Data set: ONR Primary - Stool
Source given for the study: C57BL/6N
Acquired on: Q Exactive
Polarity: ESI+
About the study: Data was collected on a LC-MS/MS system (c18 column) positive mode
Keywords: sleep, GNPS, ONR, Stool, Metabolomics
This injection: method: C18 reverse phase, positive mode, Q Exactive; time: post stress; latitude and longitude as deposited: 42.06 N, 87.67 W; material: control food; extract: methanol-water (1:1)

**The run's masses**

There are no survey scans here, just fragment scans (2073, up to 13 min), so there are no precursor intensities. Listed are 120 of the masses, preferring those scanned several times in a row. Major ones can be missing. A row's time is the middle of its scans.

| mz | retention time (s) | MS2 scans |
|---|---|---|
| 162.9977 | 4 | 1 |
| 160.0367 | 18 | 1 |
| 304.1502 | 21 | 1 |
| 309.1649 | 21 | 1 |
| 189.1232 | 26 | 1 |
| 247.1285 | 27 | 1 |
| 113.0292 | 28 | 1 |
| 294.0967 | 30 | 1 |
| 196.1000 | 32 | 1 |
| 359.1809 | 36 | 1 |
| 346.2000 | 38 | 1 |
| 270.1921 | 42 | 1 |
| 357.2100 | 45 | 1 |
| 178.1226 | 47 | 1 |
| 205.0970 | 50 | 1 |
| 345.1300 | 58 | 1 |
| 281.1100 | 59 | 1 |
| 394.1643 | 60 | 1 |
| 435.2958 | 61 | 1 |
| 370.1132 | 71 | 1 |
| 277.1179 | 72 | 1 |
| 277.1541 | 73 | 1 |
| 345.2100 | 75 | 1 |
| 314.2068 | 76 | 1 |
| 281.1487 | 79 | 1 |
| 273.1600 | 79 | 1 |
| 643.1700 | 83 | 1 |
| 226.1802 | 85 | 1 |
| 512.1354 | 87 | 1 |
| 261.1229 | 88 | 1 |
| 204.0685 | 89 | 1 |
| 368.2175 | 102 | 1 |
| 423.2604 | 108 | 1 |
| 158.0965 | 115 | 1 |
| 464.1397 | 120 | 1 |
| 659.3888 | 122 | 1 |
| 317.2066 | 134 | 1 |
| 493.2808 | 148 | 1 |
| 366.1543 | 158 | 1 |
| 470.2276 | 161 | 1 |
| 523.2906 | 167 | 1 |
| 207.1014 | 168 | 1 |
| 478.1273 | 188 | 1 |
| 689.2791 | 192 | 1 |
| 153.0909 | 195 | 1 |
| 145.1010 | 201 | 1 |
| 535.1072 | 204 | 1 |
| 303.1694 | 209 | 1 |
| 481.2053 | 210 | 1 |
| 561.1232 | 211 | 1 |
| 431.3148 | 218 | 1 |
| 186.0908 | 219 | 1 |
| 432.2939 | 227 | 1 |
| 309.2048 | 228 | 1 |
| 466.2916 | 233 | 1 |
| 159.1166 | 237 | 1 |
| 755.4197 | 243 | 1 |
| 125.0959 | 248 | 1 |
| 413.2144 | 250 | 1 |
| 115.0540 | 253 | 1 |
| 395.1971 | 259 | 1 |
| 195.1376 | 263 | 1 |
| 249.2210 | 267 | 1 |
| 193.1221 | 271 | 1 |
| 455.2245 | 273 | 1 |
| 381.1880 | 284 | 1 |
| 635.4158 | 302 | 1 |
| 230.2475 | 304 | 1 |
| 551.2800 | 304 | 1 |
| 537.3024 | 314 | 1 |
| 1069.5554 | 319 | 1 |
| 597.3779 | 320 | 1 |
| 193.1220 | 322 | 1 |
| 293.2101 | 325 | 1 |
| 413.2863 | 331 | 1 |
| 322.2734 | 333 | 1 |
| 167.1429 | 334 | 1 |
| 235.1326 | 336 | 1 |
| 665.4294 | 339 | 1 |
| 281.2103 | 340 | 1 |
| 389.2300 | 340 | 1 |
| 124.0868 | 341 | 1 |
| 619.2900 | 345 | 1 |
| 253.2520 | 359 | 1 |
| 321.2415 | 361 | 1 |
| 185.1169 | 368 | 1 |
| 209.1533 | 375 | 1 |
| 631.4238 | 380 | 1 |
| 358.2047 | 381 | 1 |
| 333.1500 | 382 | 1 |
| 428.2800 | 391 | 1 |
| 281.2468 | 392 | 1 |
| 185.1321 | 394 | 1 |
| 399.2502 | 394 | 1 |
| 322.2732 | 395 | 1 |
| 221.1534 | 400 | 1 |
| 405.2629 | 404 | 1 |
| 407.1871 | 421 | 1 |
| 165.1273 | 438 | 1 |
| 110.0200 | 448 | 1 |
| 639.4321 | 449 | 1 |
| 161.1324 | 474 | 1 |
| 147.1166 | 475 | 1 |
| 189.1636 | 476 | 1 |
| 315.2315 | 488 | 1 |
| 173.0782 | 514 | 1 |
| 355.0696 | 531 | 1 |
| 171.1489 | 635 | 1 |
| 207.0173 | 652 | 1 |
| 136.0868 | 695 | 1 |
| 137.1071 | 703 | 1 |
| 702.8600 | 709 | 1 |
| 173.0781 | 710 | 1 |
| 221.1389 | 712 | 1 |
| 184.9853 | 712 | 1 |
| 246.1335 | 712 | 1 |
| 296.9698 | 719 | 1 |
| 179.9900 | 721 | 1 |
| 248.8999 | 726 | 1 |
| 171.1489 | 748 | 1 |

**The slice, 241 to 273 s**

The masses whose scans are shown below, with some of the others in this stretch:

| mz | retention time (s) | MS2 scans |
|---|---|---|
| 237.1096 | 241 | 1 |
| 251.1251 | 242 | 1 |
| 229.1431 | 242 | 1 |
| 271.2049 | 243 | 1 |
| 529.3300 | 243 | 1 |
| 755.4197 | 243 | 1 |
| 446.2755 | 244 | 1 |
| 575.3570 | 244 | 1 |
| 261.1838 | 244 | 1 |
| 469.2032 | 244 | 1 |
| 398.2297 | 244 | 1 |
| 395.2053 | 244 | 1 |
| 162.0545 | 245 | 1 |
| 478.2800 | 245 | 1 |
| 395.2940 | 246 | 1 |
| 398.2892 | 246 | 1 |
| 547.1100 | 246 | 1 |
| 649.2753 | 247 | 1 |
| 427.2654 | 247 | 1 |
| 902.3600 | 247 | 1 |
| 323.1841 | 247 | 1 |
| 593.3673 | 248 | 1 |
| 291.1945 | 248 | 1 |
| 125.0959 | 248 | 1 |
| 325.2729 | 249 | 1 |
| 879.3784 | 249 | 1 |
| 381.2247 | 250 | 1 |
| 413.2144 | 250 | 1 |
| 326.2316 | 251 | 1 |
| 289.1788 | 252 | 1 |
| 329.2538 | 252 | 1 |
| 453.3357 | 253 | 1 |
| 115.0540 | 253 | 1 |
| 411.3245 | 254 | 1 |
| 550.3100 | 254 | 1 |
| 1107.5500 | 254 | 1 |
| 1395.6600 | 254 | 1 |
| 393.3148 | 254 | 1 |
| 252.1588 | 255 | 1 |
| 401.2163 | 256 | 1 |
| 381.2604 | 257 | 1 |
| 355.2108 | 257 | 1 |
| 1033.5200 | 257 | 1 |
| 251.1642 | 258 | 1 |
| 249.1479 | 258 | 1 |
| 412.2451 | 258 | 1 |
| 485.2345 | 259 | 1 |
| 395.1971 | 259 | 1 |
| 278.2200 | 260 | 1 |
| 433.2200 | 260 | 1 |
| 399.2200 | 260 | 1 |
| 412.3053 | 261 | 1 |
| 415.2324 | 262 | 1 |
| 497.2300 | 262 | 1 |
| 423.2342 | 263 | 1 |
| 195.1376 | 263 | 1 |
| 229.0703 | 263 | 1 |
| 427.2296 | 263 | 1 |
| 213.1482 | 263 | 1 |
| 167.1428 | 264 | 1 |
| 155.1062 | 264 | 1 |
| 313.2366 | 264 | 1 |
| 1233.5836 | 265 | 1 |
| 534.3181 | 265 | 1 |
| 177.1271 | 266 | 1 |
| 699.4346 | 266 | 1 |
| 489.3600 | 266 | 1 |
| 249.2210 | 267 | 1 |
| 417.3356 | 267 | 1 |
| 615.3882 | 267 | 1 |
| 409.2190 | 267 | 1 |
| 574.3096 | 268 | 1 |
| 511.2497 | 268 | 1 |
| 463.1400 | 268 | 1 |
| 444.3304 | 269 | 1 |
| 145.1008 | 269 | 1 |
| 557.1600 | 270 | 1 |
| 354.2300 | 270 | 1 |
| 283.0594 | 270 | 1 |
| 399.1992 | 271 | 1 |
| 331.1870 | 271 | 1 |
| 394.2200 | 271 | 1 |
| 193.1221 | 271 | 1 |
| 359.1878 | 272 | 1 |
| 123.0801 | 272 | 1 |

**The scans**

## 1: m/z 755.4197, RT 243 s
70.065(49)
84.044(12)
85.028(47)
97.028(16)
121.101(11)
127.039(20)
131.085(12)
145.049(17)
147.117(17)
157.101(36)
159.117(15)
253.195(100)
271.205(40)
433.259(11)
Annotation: By mass alone: 159.117 C12H15+, 157.101 C12H13+, 147.117 C11H15+, 131.085 C10H11+, 127.039 C6H7O3+, 121.101 C9H13+, 97.028 C5H5O2+, 85.028 C4H5O2+, 84.044 C4H6NO+, 70.065 C4H8N+. Possible markers: 70.065 (proline immonium).

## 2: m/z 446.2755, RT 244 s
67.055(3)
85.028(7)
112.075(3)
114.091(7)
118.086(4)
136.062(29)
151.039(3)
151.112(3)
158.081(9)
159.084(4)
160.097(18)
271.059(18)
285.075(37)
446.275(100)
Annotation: Ion formula probably C23H36N5O4+. This ion alone may not settle the call. Estimated probability 0.62.
Peaks:
- 67.055 C5H7+
- 85.028 C4H5O2+
- 112.075 C6H10NO+
- 114.091 C6H12NO+
- 118.086 C5H12NO2+
- 136.062 C5H6N5+
- 151.039 C8H7O3+
- 151.112 C10H15O+
- 158.081 C7H12NO3+
- 160.097 C7H14NO3+
- 446.275 precursor

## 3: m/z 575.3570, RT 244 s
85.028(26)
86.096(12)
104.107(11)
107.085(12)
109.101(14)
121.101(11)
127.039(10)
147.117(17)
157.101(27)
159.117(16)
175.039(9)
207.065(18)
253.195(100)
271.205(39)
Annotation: By mass alone: 159.117 C12H15+, 157.101 C12H13+, 147.117 C11H15+, 127.039 C6H7O3+, 121.101 C9H13+, 109.101 C8H13+, 107.085 C8H11+, 104.107 C5H14NO+, 86.096 C5H12N+, 85.028 C4H5O2+.

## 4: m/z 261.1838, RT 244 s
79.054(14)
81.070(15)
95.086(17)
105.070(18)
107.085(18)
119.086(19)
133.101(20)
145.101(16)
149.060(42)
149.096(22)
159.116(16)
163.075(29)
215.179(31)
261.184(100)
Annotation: Ion formula probably C17H25O2+. Estimated probability 0.85.
Peaks:
- 79.054 C6H7+ (C11H18O2 lost)
- 81.070 C6H9+ (C11H16O2 lost)
- 95.086 C7H11+ (C10H14O2 lost)
- 105.070 C8H9+ (C9H16O2 lost)
- 107.085 C8H11+ (C9H14O2 lost)
- 119.086 C9H11+ (C8H14O2 lost)
- 133.101 C10H13+ (C7H12O2 lost)
- 145.101 C11H13+ (C6H12O2 lost)
- 149.060 C9H9O2+ (C8H16 lost)
- 149.096 C10H13O+ (C7H12O lost)
- 159.116 C12H15+ (C5H10O2 lost)
- 163.075 C10H11O2+ (C7H14 lost)
- 215.179 C16H23+ (CH2O2 lost)
- 261.184 precursor

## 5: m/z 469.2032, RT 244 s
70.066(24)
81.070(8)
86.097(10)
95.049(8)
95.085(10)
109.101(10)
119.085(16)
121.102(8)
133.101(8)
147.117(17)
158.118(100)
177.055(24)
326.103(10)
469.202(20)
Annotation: By mass alone: 158.118 C8H16NO2+, 147.117 C11H15+, 133.101 C10H13+, 121.102 C9H13+, 119.085 C9H11+, 109.101 C8H13+, 95.085 C7H11+, 95.049 C6H7O+, 86.097 C5H12N+, 81.070 C6H9+, 70.066 C4H8N+. Possible markers: 70.066 (proline immonium).

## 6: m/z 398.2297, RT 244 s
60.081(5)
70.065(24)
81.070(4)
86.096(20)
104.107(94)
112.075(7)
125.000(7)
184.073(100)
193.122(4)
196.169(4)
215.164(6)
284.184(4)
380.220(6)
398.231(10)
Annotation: A weak lead: LPC 9:0, C17H36NO7P, [M+H]+. Estimated probability 0.61.
Peaks:
- 60.081 C3H10N+
- 70.065 C4H8N+
- 86.096 C5H12N+
- 104.107 C5H14NO+
- 112.075 C6H10NO+
- 125.000 C2H6O4P+
- 184.073 C5H15NO4P+
- 193.122 C12H17O2+
- 196.169 C12H22NO+
- 215.164 C12H23O3+ (C5H14NO4P lost)
- 380.220 C17H35NO6P+ (H2O lost)
- 398.231 precursor

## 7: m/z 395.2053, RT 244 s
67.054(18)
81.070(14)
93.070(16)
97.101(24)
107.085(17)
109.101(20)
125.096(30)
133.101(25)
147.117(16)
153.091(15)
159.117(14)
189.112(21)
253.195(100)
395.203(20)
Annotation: Ion formula probably C21H31O7+. A better scan would help confirm this. Estimated probability 0.72.
Peaks:
- 67.054 C5H7+
- 81.070 C6H9+
- 93.070 C7H9+
- 97.101 C7H13+
- 107.085 C8H11+
- 109.101 C8H13+
- 125.096 C8H13O+
- 133.101 C10H13+
- 147.117 C11H15+
- 153.091 C9H13O2+
- 159.117 C12H15+
- 189.112 C9H17O4+
- 253.195 C19H25+ (C2H6O7 lost)
- 395.203 precursor

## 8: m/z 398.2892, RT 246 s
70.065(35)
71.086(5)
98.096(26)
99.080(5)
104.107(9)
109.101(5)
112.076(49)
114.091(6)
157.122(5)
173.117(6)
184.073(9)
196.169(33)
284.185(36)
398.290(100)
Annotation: Ion formula probably C22H40NO5+. Estimated probability 0.81.
Peaks:
- 70.065 C4H8N+
- 71.086 C5H11+
- 98.096 C6H12N+
- 99.080 C6H11O+
- 104.107 C5H14NO+
- 109.101 C8H13+
- 112.076 C6H10NO+
- 114.091 C6H12NO+
- 157.122 C9H17O2+
- 173.117 C9H17O3+
- 196.169 C12H22NO+
- 284.185 C15H26NO4+ (C7H14O lost)
- 398.290 precursor

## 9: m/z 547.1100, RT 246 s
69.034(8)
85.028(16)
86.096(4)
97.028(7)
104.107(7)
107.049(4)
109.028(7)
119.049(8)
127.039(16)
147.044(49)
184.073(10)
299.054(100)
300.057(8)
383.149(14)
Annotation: Ion C25H23O14+, likely [M+H]+ of C25H22O14; structure open. Estimated probability 0.94.
Peaks:
- 69.034 C4H5O+
- 85.028 C4H5O2+
- 97.028 C5H5O2+
- 109.028 C6H5O2+
- 119.049 C8H7O+
- 127.039 C6H7O3+
- 147.044 C9H7O2+
- 299.054 C16H11O6+
Chance of each structure for C25H22O14 [M+H]+:
- O=C(O)CC(=O)OCC1OC(Oc2ccc(-c3coc4cc5c(c(O)c4c3=O)OCO5)cc2)C(O)C(O)C1O, p=0.45
- something else, p=0.55

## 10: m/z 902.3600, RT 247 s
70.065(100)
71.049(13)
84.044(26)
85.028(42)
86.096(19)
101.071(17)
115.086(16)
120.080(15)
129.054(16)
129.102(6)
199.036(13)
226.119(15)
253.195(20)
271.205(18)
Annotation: By mass alone: 129.054 C6H9O3+, 120.080 C8H10N+, 115.086 C5H11N2O+, 101.071 C4H9N2O+, 86.096 C5H12N+, 85.028 C4H5O2+, 84.044 C4H6NO+, 71.049 C4H7O+, 70.065 C4H8N+. Possible markers: 120.080 (phenylalanine immonium), 86.096 (leucine or isoleucine immonium), 84.044 (glutamate or glutamine fragment).

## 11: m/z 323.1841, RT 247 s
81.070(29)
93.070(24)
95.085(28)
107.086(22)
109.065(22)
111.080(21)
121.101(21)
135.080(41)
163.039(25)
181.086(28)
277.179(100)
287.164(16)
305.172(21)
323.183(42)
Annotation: The ion is C18H27O5+. Estimated probability 0.98.
Peaks:
- 81.070 C6H9+
- 93.070 C7H9+
- 95.085 C7H11+
- 107.086 C8H11+
- 109.065 C7H9O+
- 111.080 C7H11O+
- 121.101 C9H13+
- 135.080 C9H11O+ (C9H16O4 lost)
- 163.039 C9H7O3+ (C9H20O2 lost)
- 181.086 C10H13O3+ (C8H14O2 lost)
- 277.179 C17H25O3+ (CH2O2 lost)
- 287.164 C18H23O3+ (2 H2O lost)
- 323.183 precursor

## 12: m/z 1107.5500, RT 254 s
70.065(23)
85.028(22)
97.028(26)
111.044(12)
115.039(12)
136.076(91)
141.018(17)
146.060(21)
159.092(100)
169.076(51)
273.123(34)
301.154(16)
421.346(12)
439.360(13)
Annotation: Ion formula probably C57H75N10O13+. Estimated probability 0.53.
Peaks:
- 70.065 C4H8N+
- 85.028 C4H5O2+
- 97.028 C5H5O2+
- 111.044 C6H7O2+
- 115.039 C5H7O3+
- 136.076 C8H10NO+
- 141.018 C6H5O4+
- 146.060 C9H8NO+
- 159.092 C10H11N2+
- 169.076 C11H9N2+
- 273.123 C15H17N2O3+
- 301.154 C17H21N2O3+
- 421.346 C30H45O+

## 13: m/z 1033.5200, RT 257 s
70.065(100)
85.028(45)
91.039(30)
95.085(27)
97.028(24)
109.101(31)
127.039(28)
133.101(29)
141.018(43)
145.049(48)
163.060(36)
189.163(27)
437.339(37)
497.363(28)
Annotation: By mass alone: 163.060 C6H11O5+, 145.049 C6H9O4+, 133.101 C10H13+, 127.039 C6H7O3+, 109.101 C8H13+, 97.028 C5H5O2+, 95.085 C7H11+, 91.039 C3H7O3+, 85.028 C4H5O2+, 70.065 C4H8N+. Possible markers: 163.060 (hexose oxonium), 70.065 (proline immonium).

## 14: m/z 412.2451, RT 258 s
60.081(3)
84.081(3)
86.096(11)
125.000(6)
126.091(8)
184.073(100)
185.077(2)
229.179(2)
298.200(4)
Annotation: The ion is C18H39NO7P+. Estimated probability 1.00.
Peaks:
- 86.096 C5H12N+
- 125.000 C2H6O4P+
- 126.091 C7H12NO+
- 184.073 C5H15NO4P+

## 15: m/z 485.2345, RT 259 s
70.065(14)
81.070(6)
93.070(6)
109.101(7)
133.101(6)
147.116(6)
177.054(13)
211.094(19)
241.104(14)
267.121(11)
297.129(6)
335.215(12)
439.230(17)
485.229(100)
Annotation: Neutral losses: CH2O2 to 439.230. By mass alone: 147.116 C11H15+, 133.101 C10H13+, 109.101 C8H13+, 93.070 C7H9+, 81.070 C6H9+, 70.065 C4H8N+. Possible markers: 70.065 (proline immonium).

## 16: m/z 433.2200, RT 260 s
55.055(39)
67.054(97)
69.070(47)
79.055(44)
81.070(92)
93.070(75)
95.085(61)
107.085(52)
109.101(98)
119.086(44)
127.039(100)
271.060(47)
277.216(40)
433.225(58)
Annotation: By mass alone: 127.039 C6H7O3+, 119.086 C9H11+, 109.101 C8H13+, 107.085 C8H11+, 95.085 C7H11+, 93.070 C7H9+, 81.070 C6H9+, 79.055 C6H7+, 69.070 C5H9+, 67.054 C5H7+, 55.055 C4H7+.

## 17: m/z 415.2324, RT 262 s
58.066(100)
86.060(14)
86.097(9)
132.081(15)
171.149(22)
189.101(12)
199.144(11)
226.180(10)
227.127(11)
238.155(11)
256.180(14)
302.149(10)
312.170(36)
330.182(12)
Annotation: [M+H]+ of C22H30N4O4. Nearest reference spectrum Tentoxin, CC(C)CC1NC(=O)C(C)N(C)C(=O)CNC(=O)C(=Cc2ccccc2)N(C)C1=O; the fit is partial, so an isomer is as likely.
Peaks:
- 58.066 C3H8N+
- 86.097 C5H12N+
- 132.081 C9H10N+
- 171.149 C9H19N2O+
- 189.101 C11H13N2O+
- 199.144 C10H19N2O2+
- 238.155 C12H20N3O2+ (C10H11NO2 lost)
- 256.180 C16H22N3+ (C6H9NO4 lost)
- 312.170 C18H22N3O2+ (C4H9NO2 lost)

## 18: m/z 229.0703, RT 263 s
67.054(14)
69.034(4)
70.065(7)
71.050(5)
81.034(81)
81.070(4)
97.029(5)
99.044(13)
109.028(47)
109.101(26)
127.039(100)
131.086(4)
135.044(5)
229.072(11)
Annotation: The ion is C10H13O6+. Estimated probability 0.99.
Peaks:
- 67.054 C5H7+ (C5H6O6 lost)
- 69.034 C4H5O+ (C6H8O5 lost)
- 71.050 C4H7O+ (C6H6O5 lost)
- 81.034 C5H5O+ (C5H8O5 lost)
- 81.070 C6H9+ (C4H4O6 lost)
- 97.029 C5H5O2+ (C5H8O4 lost)
- 99.044 C5H7O2+ (C5H6O4 lost)
- 109.028 C6H5O2+ (C4H8O4 lost)
- 127.039 C6H7O3+ (C4H6O3 lost)
- 135.044 C8H7O2+ (C2H6O4 lost)
- 229.072 precursor

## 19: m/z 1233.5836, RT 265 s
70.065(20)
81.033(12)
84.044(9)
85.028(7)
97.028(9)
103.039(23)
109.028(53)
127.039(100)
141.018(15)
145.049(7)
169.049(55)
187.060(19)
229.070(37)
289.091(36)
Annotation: By mass alone: 169.049 C8H9O4+, 127.039 C6H7O3+, 109.028 C6H5O2+, 103.039 C4H7O3+, 97.028 C5H5O2+, 85.028 C4H5O2+, 84.044 C4H6NO+, 81.033 C5H5O+, 70.065 C4H8N+. Possible markers: 70.065 (proline immonium).

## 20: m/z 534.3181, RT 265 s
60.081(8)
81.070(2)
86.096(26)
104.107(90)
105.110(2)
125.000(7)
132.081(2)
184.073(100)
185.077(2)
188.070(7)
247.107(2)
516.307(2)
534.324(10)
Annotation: Probably PC 18:2, C26H48NO8P, as [M+H]+. Estimated probability 0.88.
Peaks:
- 60.081 C3H10N+
- 86.096 C5H12N+
- 104.107 C5H14NO+
- 125.000 C2H6O4P+
- 184.073 C5H15NO4P+
- 188.070 C11H10NO2+
- 534.324 precursor

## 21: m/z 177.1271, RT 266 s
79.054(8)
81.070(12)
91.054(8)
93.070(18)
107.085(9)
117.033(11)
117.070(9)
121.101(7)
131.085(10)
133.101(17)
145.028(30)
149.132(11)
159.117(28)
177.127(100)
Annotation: The ion is C12H17O+. Estimated probability 1.00.
Peaks:
- 79.054 C6H7+ (C6H10O lost)
- 81.070 C6H9+ (C6H8O lost)
- 91.054 C7H7+ (C5H10O lost)
- 93.070 C7H9+ (C5H8O lost)
- 107.085 C8H11+ (C4H6O lost)
- 117.070 C9H9+ (C3H8O lost)
- 121.101 C9H13+ (C3H4O lost)
- 131.085 C10H11+ (C2H6O lost)
- 133.101 C10H13+ (C2H4O lost)
- 149.132 C11H17+ (CO lost)
- 159.117 C12H15+ (H2O lost)
- 177.127 precursor

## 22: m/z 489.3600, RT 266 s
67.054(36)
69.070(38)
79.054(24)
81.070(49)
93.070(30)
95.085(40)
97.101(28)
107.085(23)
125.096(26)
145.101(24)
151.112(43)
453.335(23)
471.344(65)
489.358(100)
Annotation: By mass alone: 151.112 C10H15O+, 145.101 C11H13+, 125.096 C8H13O+, 107.085 C8H11+, 97.101 C7H13+, 95.085 C7H11+, 93.070 C7H9+, 81.070 C6H9+, 79.054 C6H7+, 69.070 C5H9+, 67.054 C5H7+.

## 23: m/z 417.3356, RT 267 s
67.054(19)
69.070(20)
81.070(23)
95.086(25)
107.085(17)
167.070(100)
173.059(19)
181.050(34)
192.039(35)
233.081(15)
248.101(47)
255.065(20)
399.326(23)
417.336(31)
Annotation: Ion C27H45O3+, likely [M+H]+ of C27H44O3; structure open. Estimated probability 0.75.
Peaks:
- 67.054 C5H7+
- 69.070 C5H9+
- 81.070 C6H9+
- 95.086 C7H11+
- 107.085 C8H11+
- 167.070 C9H11O3+
- 173.059 C11H9O2+
- 399.326 C27H43O2+ (H2O lost)
- 417.336 precursor
Chance of each structure for C27H44O3 [M+H]+:
- Calcitriol, C=C1C(=CC=C2CCCC3(C)C2CCC3C(C)CCCC(C)(C)O)CC(O)CC1O, p=0.32
- Secalciferol, C=C1CCC(O)CC1=CC=C1CCCC2(C)C1CCC2C(C)CCC(O)C(C)(C)O, p=0.08
- Tacalcitol, C=C1C(=CC=C2CCCC3(C)C2CCC3C(C)CCC(O)C(C)C)CC(O)CC1O, p=0.07
- something else, p=0.53

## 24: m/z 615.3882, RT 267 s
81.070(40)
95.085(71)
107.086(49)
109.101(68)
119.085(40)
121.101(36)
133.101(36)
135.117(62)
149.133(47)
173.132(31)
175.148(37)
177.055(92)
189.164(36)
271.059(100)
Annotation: By mass alone: 173.132 C13H17+, 149.133 C11H17+, 135.117 C10H15+, 133.101 C10H13+, 121.101 C9H13+, 119.085 C9H11+, 109.101 C8H13+, 107.086 C8H11+, 95.085 C7H11+, 81.070 C6H9+.

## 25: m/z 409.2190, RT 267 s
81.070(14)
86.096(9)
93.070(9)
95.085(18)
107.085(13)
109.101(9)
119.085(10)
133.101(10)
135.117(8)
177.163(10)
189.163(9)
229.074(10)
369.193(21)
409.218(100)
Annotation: By mass alone: 135.117 C10H15+, 133.101 C10H13+, 119.085 C9H11+, 109.101 C8H13+, 107.085 C8H11+, 95.085 C7H11+, 93.070 C7H9+, 86.096 C5H12N+, 81.070 C6H9+.

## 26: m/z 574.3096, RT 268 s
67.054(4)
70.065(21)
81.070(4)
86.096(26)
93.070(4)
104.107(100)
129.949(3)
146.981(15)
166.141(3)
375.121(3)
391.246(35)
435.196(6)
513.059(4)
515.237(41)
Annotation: A weak lead: LPC 18:2;O2, C26H50NO9P, [M+Na]+. Estimated probability 0.78.
Peaks:
- 70.065 C4H8N+
- 81.070 C6H9+
- 86.096 C5H12N+
- 104.107 C5H14NO+
- 146.981 C2H5NaO4P+
- 391.246 C21H36NaO5+ (C5H14NO4P lost)
- 515.237 C23H41NaO9P+ (C3H9N lost)

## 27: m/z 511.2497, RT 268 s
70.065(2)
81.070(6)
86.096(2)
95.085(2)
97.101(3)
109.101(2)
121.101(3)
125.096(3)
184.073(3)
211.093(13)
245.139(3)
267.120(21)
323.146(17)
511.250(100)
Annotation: By mass alone: 125.096 C8H13O+, 121.101 C9H13+, 109.101 C8H13+, 97.101 C7H13+, 95.085 C7H11+, 86.096 C5H12N+, 81.070 C6H9+, 70.065 C4H8N+.

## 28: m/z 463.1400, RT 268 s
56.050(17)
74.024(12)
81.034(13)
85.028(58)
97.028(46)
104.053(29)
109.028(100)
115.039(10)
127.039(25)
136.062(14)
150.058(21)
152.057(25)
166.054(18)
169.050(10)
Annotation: By mass alone: 127.039 C6H7O3+, 115.039 C5H7O3+, 109.028 C6H5O2+, 97.028 C5H5O2+, 85.028 C4H5O2+, 81.034 C5H5O+, 74.024 C2H4NO2+, 56.050 C3H6N+.

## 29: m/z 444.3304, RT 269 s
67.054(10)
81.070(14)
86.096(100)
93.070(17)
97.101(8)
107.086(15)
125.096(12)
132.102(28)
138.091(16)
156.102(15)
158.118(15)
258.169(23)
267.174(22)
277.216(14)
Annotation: By mass alone: 158.118 C8H16NO2+, 156.102 C8H14NO2+, 138.091 C8H12NO+, 132.102 C6H14NO2+, 125.096 C8H13O+, 107.086 C8H11+, 97.101 C7H13+, 93.070 C7H9+, 86.096 C5H12N+, 81.070 C6H9+, 67.054 C5H7+. Possible markers: 86.096 (leucine or isoleucine immonium). Formula candidates: C24H46NO6+ 0.50.

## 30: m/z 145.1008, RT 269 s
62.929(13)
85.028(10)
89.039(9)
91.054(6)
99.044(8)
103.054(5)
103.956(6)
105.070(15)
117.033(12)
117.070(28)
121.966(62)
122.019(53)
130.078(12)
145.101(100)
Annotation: Ion formula probably C11H13+.

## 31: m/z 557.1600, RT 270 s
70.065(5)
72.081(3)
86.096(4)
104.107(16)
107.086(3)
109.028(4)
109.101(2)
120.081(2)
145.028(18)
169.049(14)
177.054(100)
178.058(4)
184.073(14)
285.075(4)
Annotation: By mass alone: 104.107 C5H14NO+, 70.065 C4H8N+. Possible markers: 104.107 (choline). Formula candidates: C23H29N2O14+ 0.38.

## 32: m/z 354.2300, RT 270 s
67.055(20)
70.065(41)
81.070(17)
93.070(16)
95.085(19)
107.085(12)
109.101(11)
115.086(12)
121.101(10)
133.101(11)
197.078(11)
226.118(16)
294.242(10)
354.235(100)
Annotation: By mass alone: 133.101 C10H13+, 121.101 C9H13+, 115.086 C5H11N2O+, 109.101 C8H13+, 107.085 C8H11+, 95.085 C7H11+, 93.070 C7H9+, 81.070 C6H9+, 70.065 C4H8N+, 67.055 C5H7+. Possible markers: 70.065 (proline immonium). Formula candidates: C16H36NO5S+ 0.14.

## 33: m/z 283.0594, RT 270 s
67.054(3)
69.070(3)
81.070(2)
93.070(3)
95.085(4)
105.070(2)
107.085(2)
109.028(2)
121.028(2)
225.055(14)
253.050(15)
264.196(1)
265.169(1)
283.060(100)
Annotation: Ion C16H11O5+, likely [M+H]+ of C16H10O5; structure open. Estimated probability 0.75.
Peaks:
- 109.028 C6H5O2+ (C10H6O3 lost)
- 121.028 C7H5O2+ (C9H6O3 lost)
- 225.055 C14H9O3+ (C2H2O2 lost)
- 253.050 C15H9O4+ (CH2O lost)
- 283.060 precursor

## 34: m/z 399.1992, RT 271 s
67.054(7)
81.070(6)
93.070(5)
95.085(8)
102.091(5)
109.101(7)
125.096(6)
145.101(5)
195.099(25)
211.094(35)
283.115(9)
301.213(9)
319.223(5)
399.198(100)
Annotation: By mass alone: 145.101 C11H13+, 125.096 C8H13O+, 109.101 C8H13+, 102.091 C5H12NO+, 95.085 C7H11+, 93.070 C7H9+, 81.070 C6H9+, 67.054 C5H7+.

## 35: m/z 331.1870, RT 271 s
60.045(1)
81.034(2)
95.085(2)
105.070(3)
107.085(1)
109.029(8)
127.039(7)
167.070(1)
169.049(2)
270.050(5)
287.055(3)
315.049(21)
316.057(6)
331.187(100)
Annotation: Ion formula probably C18H28NaO4+. This ion alone may not settle the call.

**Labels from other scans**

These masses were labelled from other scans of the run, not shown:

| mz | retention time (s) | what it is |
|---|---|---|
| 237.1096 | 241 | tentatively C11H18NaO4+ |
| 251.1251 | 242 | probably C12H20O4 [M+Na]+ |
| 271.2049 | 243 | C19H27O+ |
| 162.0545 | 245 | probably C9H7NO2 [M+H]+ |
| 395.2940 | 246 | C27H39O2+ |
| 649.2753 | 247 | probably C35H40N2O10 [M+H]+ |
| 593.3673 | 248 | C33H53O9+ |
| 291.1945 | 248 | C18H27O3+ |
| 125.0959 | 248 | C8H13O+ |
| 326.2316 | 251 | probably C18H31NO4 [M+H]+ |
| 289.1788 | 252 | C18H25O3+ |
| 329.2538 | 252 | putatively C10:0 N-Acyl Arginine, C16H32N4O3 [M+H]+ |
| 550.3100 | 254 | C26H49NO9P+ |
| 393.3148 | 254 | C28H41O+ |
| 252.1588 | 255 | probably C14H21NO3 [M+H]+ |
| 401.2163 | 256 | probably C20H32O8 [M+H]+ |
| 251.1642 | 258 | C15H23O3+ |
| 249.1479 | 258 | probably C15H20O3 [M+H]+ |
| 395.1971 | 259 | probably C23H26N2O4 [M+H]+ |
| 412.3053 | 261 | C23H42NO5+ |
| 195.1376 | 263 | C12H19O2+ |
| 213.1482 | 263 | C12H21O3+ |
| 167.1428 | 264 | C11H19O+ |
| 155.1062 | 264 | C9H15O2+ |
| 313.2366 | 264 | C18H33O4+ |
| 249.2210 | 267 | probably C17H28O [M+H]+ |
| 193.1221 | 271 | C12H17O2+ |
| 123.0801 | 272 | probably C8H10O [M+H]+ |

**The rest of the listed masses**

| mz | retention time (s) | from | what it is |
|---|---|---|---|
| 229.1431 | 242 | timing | probably [M+H]+ of the molecule that gives 251.1251 (C12H20O4) |
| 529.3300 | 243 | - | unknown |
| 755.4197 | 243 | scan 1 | unknown |
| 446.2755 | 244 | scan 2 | tentatively C23H36N5O4+ |
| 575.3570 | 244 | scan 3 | unknown |
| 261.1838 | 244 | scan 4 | tentatively C17H25O2+ |
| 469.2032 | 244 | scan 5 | unknown |
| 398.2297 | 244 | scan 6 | tentatively LPC 9:0, C17H36NO7P [M+H]+, often an added standard |
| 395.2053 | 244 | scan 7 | tentatively C21H31O7+ |
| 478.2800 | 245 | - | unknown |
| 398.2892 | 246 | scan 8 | tentatively C22H40NO5+ |
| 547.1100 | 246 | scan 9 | probably C25H22O14 [M+H]+ |
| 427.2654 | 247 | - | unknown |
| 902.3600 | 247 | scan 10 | unknown |
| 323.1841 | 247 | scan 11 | C18H27O5+ |
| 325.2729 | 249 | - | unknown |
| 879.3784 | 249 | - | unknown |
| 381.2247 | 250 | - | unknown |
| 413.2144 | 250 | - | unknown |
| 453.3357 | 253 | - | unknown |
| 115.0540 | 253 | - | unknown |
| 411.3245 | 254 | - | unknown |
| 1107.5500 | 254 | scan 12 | tentatively C57H75N10O13+ |
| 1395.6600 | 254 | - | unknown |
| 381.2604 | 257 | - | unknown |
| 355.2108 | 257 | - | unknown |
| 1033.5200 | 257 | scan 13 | unknown |
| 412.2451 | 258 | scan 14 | C18H39NO7P+ |
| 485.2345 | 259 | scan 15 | unknown |
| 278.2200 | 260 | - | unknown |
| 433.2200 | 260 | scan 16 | unknown |
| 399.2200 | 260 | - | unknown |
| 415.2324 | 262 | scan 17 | tentatively Tentoxin or an isomer, C22H30N4O4 [M+H]+ |
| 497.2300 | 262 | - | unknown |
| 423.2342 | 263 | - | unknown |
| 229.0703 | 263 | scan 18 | C10H13O6+ |
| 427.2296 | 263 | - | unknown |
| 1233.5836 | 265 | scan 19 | unknown |
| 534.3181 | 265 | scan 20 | likely PC 18:2, C26H48NO8P [M+H]+ |
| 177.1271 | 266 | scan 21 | C12H17O+ |
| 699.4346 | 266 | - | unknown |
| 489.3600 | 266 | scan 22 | unknown |
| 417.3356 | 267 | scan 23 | probably C27H44O3 [M+H]+ |
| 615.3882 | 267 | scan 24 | unknown |
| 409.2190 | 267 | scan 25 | unknown |
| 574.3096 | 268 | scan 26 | tentatively LPC 18:2;O2, C26H50NO9P [M+Na]+ |
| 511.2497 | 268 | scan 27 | unknown |
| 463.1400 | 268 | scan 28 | unknown |
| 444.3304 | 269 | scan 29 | unknown |
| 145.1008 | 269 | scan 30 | tentatively C11H13+ |
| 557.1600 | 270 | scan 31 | unknown |
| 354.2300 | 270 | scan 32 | unknown |
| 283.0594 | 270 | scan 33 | probably C16H10O5 [M+H]+ |
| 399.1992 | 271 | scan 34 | unknown |
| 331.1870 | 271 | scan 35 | tentatively C18H28NaO4+ |
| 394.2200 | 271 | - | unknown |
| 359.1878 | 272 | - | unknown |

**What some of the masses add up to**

- At 242 s, 2 masses probably come from one molecule, C12H20O4: 251.1251 [M+Na]+ and 229.1431 [M+H]+.